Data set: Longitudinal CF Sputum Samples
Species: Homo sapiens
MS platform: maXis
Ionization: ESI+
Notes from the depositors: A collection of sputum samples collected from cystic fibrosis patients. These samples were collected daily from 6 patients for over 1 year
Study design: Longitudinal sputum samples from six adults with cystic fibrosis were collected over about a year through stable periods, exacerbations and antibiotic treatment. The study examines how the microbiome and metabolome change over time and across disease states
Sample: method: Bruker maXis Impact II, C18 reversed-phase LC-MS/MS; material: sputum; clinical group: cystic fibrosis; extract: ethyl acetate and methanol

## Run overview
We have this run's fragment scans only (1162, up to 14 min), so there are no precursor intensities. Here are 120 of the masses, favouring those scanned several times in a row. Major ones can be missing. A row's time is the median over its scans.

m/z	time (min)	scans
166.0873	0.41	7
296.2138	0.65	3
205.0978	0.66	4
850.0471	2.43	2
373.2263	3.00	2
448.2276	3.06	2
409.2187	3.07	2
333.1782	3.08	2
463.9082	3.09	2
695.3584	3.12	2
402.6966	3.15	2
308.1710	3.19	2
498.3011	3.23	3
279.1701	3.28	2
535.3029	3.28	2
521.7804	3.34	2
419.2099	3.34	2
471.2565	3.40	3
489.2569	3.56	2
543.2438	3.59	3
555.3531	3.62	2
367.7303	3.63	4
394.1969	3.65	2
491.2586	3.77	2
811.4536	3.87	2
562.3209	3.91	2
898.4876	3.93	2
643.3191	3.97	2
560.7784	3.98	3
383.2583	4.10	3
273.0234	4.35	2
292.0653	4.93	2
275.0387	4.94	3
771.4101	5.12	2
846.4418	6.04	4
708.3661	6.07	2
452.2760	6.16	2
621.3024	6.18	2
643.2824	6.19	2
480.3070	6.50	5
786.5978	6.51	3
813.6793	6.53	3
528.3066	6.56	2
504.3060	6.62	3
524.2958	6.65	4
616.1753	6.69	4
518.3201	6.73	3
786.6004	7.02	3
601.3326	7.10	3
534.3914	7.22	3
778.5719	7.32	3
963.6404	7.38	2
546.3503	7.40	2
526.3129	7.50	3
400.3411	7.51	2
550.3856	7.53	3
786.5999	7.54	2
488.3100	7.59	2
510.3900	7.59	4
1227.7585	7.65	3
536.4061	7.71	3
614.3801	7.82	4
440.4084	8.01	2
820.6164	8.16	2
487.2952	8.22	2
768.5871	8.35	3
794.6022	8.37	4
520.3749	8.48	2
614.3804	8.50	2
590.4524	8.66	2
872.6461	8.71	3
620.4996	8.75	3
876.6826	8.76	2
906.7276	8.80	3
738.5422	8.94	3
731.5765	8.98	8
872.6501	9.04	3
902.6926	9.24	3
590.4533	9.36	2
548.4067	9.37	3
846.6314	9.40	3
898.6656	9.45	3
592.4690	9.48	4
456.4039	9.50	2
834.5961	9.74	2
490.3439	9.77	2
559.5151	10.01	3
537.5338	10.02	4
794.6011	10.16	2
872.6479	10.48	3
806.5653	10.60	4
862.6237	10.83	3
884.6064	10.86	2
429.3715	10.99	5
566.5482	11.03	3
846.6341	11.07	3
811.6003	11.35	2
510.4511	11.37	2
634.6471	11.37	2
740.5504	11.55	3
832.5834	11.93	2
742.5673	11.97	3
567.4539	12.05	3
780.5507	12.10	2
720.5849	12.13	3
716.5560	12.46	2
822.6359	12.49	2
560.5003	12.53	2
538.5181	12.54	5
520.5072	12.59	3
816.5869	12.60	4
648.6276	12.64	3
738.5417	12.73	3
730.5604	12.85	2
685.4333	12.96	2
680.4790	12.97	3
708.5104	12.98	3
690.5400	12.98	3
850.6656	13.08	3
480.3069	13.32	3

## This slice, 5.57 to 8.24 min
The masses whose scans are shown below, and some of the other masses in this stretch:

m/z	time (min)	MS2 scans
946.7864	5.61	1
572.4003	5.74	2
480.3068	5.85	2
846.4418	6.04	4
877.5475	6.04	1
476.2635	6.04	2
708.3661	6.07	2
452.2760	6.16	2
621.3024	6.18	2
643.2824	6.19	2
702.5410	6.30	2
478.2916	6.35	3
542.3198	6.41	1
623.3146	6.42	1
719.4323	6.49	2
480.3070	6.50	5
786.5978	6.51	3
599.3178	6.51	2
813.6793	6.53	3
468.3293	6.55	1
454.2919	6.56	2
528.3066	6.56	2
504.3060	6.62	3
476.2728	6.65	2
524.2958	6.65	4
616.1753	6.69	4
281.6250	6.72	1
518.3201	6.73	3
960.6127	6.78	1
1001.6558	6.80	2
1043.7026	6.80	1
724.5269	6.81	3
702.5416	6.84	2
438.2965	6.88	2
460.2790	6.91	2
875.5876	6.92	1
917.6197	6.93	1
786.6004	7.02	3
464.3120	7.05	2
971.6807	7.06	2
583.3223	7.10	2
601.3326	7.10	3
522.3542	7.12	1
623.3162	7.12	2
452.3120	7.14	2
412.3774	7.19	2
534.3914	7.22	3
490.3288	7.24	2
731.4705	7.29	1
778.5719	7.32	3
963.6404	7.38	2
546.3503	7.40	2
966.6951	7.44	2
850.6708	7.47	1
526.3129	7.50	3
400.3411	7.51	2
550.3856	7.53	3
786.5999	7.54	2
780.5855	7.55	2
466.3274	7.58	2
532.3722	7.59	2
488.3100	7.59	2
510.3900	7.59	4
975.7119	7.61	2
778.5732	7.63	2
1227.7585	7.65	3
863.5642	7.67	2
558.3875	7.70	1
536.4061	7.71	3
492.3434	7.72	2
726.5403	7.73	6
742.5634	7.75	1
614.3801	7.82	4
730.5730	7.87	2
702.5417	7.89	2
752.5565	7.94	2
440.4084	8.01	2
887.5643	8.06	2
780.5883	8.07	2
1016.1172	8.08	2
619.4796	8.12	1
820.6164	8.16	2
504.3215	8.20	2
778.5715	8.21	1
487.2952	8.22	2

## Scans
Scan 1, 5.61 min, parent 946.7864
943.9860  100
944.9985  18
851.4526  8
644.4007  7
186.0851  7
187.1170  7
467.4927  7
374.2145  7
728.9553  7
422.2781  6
Best ion formula, uncertain: C61H104NO6+. Much of the strong signal is not assigned to this ion.

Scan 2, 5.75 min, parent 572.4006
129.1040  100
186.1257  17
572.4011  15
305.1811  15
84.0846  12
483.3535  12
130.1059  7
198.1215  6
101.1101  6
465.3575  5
Likely formula C28H53N5O7 ([M+H]+, ion C28H54N5O7+).
Peaks:
  572.4011 = C28H54N5O7+ precursor
  483.3535 = C25H47N4O5+
  465.3575 = C23H49N2O7+
  305.1811 = C12H25N4O5+
  129.1040 = C6H13N2O+
Structure candidates for C28H53N5O7 [M+H]+, most likely first:
  CCCCCCCCCCCCCC(=O)NCC(=O)NC(CCCCN)C(=O)NC(CO)C(=O)NC(C)C(=O)O (in silico), p=12%
  none of these, p=88%

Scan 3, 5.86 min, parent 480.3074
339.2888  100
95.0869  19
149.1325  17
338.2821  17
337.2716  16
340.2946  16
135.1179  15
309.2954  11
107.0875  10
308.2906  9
Level 3: LPE 18:1 | C23H46NO7P | [M+H]+.
Peaks:
  339.2888 = C21H39O3+
  338.2821 = C17H41NO3P+
  149.1325 = C11H17+
  135.1179 = C10H15+
  107.0875 = C8H11+
  95.0869 = C7H11+

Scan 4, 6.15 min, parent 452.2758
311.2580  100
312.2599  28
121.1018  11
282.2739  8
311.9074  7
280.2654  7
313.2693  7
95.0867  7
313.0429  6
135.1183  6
[M+H]+ of LPE 16:1, C21H42NO7P (rule-based lipid annotation).
Peaks:
  311.2580 = C19H35O3+
  280.2654 = C18H34NO+
  135.1183 = C10H15+
  121.1018 = C9H13+
  95.0867 = C7H11+

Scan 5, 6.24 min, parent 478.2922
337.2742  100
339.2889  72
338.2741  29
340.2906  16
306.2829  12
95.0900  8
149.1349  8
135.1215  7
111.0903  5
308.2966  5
lysophosphatidylethanolamine; LPE 18:2; C23H44NO7P; [M+H]+. Double-bond position and branching are not determined.
Peaks:
  339.2889 = C21H39O3+
  337.2742 = C21H37O3+
  308.2966 = C20H38NO+
  306.2829 = C20H36NO+

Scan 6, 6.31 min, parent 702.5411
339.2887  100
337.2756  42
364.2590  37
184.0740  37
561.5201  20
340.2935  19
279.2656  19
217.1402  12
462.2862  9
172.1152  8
Ion formula C39H77NO7P+; adduct and structure open.
Peaks:
  364.2590 = C18H39NO4P+
  339.2887 = C21H39O3+
  337.2756 = C21H37O3+
  184.0740 = C5H15NO4P+

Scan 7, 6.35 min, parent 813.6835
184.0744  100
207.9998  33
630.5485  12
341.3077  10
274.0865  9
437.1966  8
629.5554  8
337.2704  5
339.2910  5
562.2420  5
SM 42:2;O2, C47H93N2O6P, [M+H]+; sphingomyelin by its class-specific fragments.
Peaks:
  207.9998 = C5H7NO6P+
  184.0744 = C5H15NO4P+

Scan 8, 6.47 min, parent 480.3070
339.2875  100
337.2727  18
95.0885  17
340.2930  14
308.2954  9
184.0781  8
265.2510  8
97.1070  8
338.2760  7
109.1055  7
Ion formula C23H47NO7P+; adduct and structure open.
Peaks:
  339.2875 = C21H39O3+
  337.2727 = C21H37O3+
  308.2954 = C20H38NO+
  184.0781 = C12H10NO+

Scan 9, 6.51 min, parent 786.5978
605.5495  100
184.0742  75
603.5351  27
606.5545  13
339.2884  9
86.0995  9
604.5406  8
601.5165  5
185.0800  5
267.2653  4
PC 36:2, C44H84NO8P, [M+H]+; phosphatidylcholine by its class-specific fragments. Only the total of carbons and double bonds is known.
Peaks:
  601.5165 = C39H69O4+
  339.2884 = C21H39O3+
  184.0742 = C5H15NO4P+

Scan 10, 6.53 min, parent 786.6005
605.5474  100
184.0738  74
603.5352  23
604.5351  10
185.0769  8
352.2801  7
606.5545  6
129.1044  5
[M+H]+ of PC 36:2, C44H84NO8P (rule-based lipid annotation).
Peaks:
  604.5351 = C38H70NO4+
  184.0738 = C5H15NO4P+

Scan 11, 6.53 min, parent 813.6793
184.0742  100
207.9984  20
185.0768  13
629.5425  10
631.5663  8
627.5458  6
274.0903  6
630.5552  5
Level 3: SM 42:2;O2 | C47H93N2O6P | [M+H]+.
Peaks:
  629.5425 = C36H74N2O4P+
  184.0742 = C5H15NO4P+

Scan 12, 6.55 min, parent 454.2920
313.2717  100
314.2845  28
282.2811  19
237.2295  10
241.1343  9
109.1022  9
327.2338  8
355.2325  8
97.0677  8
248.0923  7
Fragments are those of a lysophosphatidylethanolamine. Mass fits LPE 16:0, C21H44NO7P, as [M+H]+.
Peaks:
  282.2811 = C18H36NO+
  109.1022 = C8H13+

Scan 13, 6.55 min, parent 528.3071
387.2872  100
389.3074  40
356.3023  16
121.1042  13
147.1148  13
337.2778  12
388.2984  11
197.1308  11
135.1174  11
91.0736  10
[M+H]+ of LPE 22:5, C27H46NO7P (rule-based lipid annotation).
Peaks:
  389.3074 = C25H41O3+
  388.2984 = C21H43NO3P+
  387.2872 = C25H39O3+
  197.1308 = C8H22O3P+
  135.1174 = C10H15+

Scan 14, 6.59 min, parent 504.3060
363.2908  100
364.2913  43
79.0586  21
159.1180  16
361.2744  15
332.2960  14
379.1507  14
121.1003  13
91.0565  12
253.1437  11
Fragments are those of a lysophosphatidylethanolamine. Mass fits LPE 20:3, C25H46NO7P, as [M+H]+.
Peaks:
  363.2908 = C23H39O3+
  361.2744 = C23H37O3+
  332.2960 = C22H38NO+
  253.1437 = C14H21O4+
  159.1180 = C12H15+
  121.1003 = C9H13+

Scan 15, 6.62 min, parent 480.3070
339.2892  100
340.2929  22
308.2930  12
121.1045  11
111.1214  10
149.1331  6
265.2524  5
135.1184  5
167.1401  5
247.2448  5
lysophosphatidylethanolamine; LPE 18:1; C23H46NO7P; [M+H]+.
Peaks:
  339.2892 = C21H39O3+
  265.2524 = C18H33O+
  247.2448 = C18H31+
  149.1331 = C11H17+
  135.1184 = C10H15+

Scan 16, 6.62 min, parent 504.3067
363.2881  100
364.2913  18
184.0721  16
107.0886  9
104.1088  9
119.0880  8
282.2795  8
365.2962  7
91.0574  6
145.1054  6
Ion formula C25H47NO7P+; adduct and structure open. Class: Glycerophospholipids.
Peaks:
  363.2881 = C23H39O3+
  282.2795 = C18H36NO+
  104.1088 = C5H14NO+

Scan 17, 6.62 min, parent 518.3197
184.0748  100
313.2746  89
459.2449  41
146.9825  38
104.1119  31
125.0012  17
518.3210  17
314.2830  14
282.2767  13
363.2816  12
Ion formula C24H50NNaO7P+; adduct and structure open.
Peaks:
  518.3210 = C24H50NNaO7P+ precursor
  313.2746 = C19H37O3+
  146.9825 = C2H5NaO4P+

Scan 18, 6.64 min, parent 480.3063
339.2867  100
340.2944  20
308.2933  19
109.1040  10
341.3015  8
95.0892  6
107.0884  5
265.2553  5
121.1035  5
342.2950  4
Lipid: LPE 18:1 (C23H46NO7P, [M+H]+).
Peaks:
  308.2933 = C20H38NO+
  265.2553 = C18H33O+

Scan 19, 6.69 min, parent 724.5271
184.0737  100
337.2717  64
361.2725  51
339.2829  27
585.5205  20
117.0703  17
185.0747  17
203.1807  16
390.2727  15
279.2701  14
Best ion formula, uncertain: C41H75NO7P+.
Peaks:
  361.2725 = C23H37O3+
  279.2701 = C19H35O+
  203.1807 = C15H23+
  184.0737 = C5H15NO4P+
  117.0703 = C9H9+

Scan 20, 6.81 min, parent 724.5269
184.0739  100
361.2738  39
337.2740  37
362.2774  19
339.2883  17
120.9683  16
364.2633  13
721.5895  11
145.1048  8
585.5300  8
Ion formula C39H76NNaO7P+; adduct and structure open. This ion alone may not settle the call.
Peaks:
  585.5300 = C37H70NaO3+
  120.9683 = C2H2O4P+

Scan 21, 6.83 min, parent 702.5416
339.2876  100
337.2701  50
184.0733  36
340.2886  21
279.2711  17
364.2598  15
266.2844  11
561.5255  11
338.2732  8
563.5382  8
Ion formula C39H77NO7P+; adduct and structure open.
Peaks:
  561.5255 = C37H69O3+
  364.2598 = C18H39NO4P+
  339.2876 = C21H39O3+
  279.2711 = C19H35O+
  266.2844 = C18H36N+
  184.0733 = C5H15NO4P+

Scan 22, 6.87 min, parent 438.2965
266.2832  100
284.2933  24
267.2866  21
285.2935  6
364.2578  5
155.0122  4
[M+H]+ of C21H44NO6P. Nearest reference: LPE O-16:1; the fit is partial.
Peaks:
  284.2933 = C18H38NO+
  266.2832 = C18H36N+

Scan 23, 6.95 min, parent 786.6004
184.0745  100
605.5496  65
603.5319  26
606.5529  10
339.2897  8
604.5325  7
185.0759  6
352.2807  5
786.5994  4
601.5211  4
Level 3: PC 36:2 | C44H84NO8P | [M+H]+.
Peaks:
  786.5994 = C44H85NO8P+ precursor
  601.5211 = C39H69O4+
  339.2897 = C21H39O3+
  184.0745 = C5H15NO4P+

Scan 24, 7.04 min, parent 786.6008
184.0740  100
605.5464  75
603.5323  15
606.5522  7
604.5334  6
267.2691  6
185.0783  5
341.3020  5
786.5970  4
Level 3: PC 36:2 | C44H84NO8P | [M+H]+. Only the total of carbons and double bonds is known.
Peaks:
  786.5970 = C44H85NO8P+ precursor
  267.2691 = C18H35O+
  184.0740 = C5H15NO4P+

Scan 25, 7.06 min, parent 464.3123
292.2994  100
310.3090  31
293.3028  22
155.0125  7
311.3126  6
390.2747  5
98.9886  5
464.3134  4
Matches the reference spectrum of LPE O-18:2: C23H46NO6P, ion [M+H]+.
Peaks:
  464.3134 = C23H47NO6P+ precursor
  390.2747 = C20H41NO4P+
  310.3090 = C20H40NO+
  292.2994 = C20H38N+

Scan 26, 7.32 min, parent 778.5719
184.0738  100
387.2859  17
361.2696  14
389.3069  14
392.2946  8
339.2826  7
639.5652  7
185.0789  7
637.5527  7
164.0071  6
Ion formula C45H81NO7P+; adduct and structure open.
Peaks:
  389.3069 = C25H41O3+
  184.0738 = C5H15NO4P+

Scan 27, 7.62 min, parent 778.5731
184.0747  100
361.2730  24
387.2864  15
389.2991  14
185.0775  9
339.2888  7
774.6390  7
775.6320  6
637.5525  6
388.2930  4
Ion formula C45H81NO7P+; adduct and structure open.
Peaks:
  361.2730 = C23H37O3+
  339.2888 = C21H39O3+

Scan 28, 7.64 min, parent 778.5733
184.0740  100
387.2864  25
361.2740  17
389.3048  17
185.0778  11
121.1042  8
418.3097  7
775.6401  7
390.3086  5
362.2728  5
Likely formula C45H80NO7P ([M+H]+, ion C45H81NO7P+).
Peaks:
  389.3048 = C25H41O3+
  362.2728 = C22H36NO3+
  361.2740 = C23H37O3+
  184.0740 = C5H15NO4P+

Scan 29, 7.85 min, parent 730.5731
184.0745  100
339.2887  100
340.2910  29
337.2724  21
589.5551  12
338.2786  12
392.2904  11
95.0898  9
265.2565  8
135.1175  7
Ion formula C41H81NO7P+; adduct and structure open. Class: Glycerophospholipids.
Peaks:
  589.5551 = C39H73O3+
  392.2904 = C20H43NO4P+
  339.2887 = C21H39O3+
  337.2724 = C21H37O3+
  184.0745 = C5H15NO4P+
  135.1175 = C10H15+

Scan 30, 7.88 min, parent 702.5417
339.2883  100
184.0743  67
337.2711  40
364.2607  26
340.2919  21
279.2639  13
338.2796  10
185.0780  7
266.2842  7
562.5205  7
Ion formula C39H77NO7P+; adduct and structure open.
Peaks:
  562.5205 = C36H68NO3+
  364.2607 = C18H39NO4P+
  339.2883 = C21H39O3+
  266.2842 = C18H36N+
  184.0743 = C5H15NO4P+

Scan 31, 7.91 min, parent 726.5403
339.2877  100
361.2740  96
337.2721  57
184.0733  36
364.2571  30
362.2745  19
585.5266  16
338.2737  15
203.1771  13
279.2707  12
Ion formula C41H77NO7P+; adduct and structure open.
Peaks:
  585.5266 = C39H69O3+
  361.2740 = C23H37O3+
  339.2877 = C21H39O3+
  337.2721 = C21H37O3+
  279.2707 = C19H35O+
  184.0733 = C5H15NO4P+

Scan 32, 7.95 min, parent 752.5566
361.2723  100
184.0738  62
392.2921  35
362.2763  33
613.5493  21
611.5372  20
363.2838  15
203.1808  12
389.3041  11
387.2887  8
Ion formula C43H79NO7P+; adduct and structure open. Class: Glycerophospholipids.
Peaks:
  392.2921 = C20H43NO4P+
  389.3041 = C25H41O3+
  387.2887 = C25H39O3+
  361.2723 = C23H37O3+
  203.1808 = C15H23+
  184.0738 = C5H15NO4P+

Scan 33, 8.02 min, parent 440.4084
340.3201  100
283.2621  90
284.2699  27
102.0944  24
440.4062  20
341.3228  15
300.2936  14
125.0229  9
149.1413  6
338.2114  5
Likely formula C27H53NO3 ([M+H]+, ion C27H54NO3+).
Peaks:
  340.3201 = C21H42NO2+
  300.2936 = C18H38NO2+
  283.2621 = C18H35O2+
Structure candidates for C27H53NO3 [M+H]+, most likely first:
  CCCCCCCCCCCCCCCC(=O)OCCN1C(C)(C)CC(O)CC1(C)C (in silico), p=21%
  none of these, p=79%

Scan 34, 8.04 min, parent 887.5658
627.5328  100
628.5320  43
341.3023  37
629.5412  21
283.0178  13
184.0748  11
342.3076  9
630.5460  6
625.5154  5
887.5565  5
Likely formula C47H83O13P ([M+H]+, ion C47H84O13P+).
Peaks:
  283.0178 = C15H8O4P+

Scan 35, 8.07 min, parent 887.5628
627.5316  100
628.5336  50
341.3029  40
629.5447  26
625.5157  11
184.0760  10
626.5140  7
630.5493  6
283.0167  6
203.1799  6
Likely formula C47H83O13P ([M+H]+, ion C47H84O13P+).
Peaks:
  283.0167 = C15H8O4P+
  203.1799 = C15H23+

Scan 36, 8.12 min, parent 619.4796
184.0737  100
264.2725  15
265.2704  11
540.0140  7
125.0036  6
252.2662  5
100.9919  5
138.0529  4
SM 28:1;O2, C33H67N2O6P, [M+H]+; sphingomyelin by its class-specific fragments.
Peaks:
  184.0737 = C5H15NO4P+

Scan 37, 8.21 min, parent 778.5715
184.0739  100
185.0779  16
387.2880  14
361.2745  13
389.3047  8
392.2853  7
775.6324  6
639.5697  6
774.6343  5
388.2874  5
Ion formula C45H81NO7P+; adduct and structure open. Class: Glycerophospholipids.
Peaks:
  389.3047 = C25H41O3+
  388.2874 = C24H38NO3+
  387.2880 = C25H39O3+
  361.2745 = C23H37O3+
  184.0739 = C5H15NO4P+

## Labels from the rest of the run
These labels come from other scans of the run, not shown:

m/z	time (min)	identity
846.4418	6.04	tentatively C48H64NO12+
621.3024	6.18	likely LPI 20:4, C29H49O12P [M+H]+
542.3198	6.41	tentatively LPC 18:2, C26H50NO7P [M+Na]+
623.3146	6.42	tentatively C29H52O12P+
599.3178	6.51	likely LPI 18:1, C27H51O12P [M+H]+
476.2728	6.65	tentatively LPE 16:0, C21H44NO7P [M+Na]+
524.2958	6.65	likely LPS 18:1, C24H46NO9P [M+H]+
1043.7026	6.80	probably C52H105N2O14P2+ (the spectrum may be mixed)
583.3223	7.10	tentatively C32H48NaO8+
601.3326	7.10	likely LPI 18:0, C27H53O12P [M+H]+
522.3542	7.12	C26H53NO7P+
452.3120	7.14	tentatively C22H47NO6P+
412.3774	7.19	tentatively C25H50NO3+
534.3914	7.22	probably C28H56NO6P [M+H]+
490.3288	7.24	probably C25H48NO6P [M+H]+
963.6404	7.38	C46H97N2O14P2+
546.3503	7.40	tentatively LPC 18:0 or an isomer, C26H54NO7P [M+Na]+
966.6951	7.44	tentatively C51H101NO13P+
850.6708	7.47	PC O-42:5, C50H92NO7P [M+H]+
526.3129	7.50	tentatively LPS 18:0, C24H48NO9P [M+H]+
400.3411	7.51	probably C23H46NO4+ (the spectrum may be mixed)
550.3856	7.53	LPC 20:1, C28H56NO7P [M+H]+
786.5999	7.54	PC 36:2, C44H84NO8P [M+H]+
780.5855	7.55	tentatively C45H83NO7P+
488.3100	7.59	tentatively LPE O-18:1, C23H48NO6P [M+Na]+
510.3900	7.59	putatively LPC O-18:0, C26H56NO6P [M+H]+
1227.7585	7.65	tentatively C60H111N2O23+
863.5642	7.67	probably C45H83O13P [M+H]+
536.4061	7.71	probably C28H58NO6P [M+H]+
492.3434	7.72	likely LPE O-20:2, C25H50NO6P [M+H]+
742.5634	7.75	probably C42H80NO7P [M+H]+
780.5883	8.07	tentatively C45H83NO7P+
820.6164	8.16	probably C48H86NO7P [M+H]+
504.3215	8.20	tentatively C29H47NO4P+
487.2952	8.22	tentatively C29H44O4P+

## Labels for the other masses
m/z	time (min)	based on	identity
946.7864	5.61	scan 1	tentatively C61H104NO6+ (the spectrum may be mixed)
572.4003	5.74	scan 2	probably C28H53N5O7 [M+H]+
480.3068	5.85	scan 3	LPE 18:1, C23H46NO7P [M+H]+
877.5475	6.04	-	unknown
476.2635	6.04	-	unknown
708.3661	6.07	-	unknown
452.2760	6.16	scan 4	LPE 16:1, C21H42NO7P [M+H]+
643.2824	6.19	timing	probably [M+Na]+ of the molecule that gives 621.3024 (likely LPI 20:4)
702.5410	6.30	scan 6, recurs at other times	C39H77NO7P+ (perhaps background, or a peak's tail)
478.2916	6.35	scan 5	LPE 18:2, C23H44NO7P [M+H]+
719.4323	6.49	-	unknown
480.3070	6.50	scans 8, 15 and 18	LPE 18:1, C23H46NO7P [M+H]+
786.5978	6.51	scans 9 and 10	PC 36:2, C44H84NO8P [M+H]+
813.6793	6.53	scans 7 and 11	SM 42:2;O2, C47H93N2O6P [M+H]+
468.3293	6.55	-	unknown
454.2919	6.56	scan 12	LPE 16:0, C21H44NO7P [M+H]+
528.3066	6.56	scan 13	LPE 22:5, C27H46NO7P [M+H]+
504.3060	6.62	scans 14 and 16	LPE 20:3, C25H46NO7P [M+H]+
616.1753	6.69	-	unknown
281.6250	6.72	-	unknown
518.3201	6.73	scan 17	C24H50NNaO7P+
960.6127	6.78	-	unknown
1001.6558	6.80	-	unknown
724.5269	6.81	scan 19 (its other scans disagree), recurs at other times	tentatively C41H75NO7P+ (perhaps background, or a peak's tail)
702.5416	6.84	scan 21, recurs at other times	C39H77NO7P+ (perhaps background, or a peak's tail)
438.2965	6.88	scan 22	tentatively LPE O-16:1 or an isomer, C21H44NO6P [M+H]+
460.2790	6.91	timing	probably [M+Na]+ of the molecule that gives 438.2965 (tentatively LPE O-16:1 or an isomer)
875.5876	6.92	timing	probably [2M+H]+ of the molecule that gives 438.2965 (tentatively LPE O-16:1 or an isomer)
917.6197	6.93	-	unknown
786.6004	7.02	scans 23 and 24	PC 36:2, C44H84NO8P [M+H]+
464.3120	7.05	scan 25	putatively LPE O-18:2, C23H46NO6P [M+H]+
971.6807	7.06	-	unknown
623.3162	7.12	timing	probably [M+Na]+ of the molecule that gives 601.3326 (likely LPI 18:0)
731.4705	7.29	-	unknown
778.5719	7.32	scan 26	C45H81NO7P+
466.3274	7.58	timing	probably [M+H]+ of the molecule that gives 488.3100 (tentatively LPE O-18:1)
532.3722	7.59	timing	probably [M+Na]+ of the molecule that gives 510.3900 (putatively LPC O-18:0)
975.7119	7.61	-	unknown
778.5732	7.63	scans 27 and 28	probably C45H80NO7P [M+H]+
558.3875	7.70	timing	probably [M+Na]+ of the molecule that gives 536.4061 (C28H58NO6P)
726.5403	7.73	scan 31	C41H77NO7P+
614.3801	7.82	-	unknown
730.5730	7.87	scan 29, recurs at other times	C41H81NO7P+ (perhaps background, or a peak's tail)
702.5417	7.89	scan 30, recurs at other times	C39H77NO7P+ (perhaps background, or a peak's tail)
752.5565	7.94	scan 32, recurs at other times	C43H79NO7P+ (perhaps background, or a peak's tail)
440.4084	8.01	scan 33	probably C27H53NO3 [M+H]+
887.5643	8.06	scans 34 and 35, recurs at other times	probably C47H83O13P [M+H]+ (perhaps background, or a peak's tail)
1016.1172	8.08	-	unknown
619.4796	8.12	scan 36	SM 28:1;O2, C33H67N2O6P [M+H]+
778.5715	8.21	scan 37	C45H81NO7P+

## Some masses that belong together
- At 6.18 min, 2 masses probably come from one molecule, likely LPI 20:4 (C29H49O12P): 621.3024 [M+H]+ and 643.2824 [M+Na]+.
- At 6.88 min, 3 masses probably come from one molecule, tentatively LPE O-16:1 or an isomer (C21H44NO6P): 438.2965 [M+H]+, 460.2790 [M+Na]+ and 875.5876 [2M+H]+.
- At 7.10 min, 2 masses probably come from one molecule, likely LPI 18:0 (C27H53O12P): 601.3326 [M+H]+ and 623.3162 [M+Na]+.
- At 7.59 min, 2 masses probably come from one molecule, tentatively LPE O-18:1 (C23H48NO6P): 488.3100 [M+Na]+ and 466.3274 [M+H]+.
- At 7.59 min, 2 masses probably come from one molecule, putatively LPC O-18:0 (C26H56NO6P): 510.3900 [M+H]+ and 532.3722 [M+Na]+.
- At 7.71 min, 2 masses probably come from one molecule, C28H58NO6P: 536.4061 [M+H]+ and 558.3875 [M+Na]+.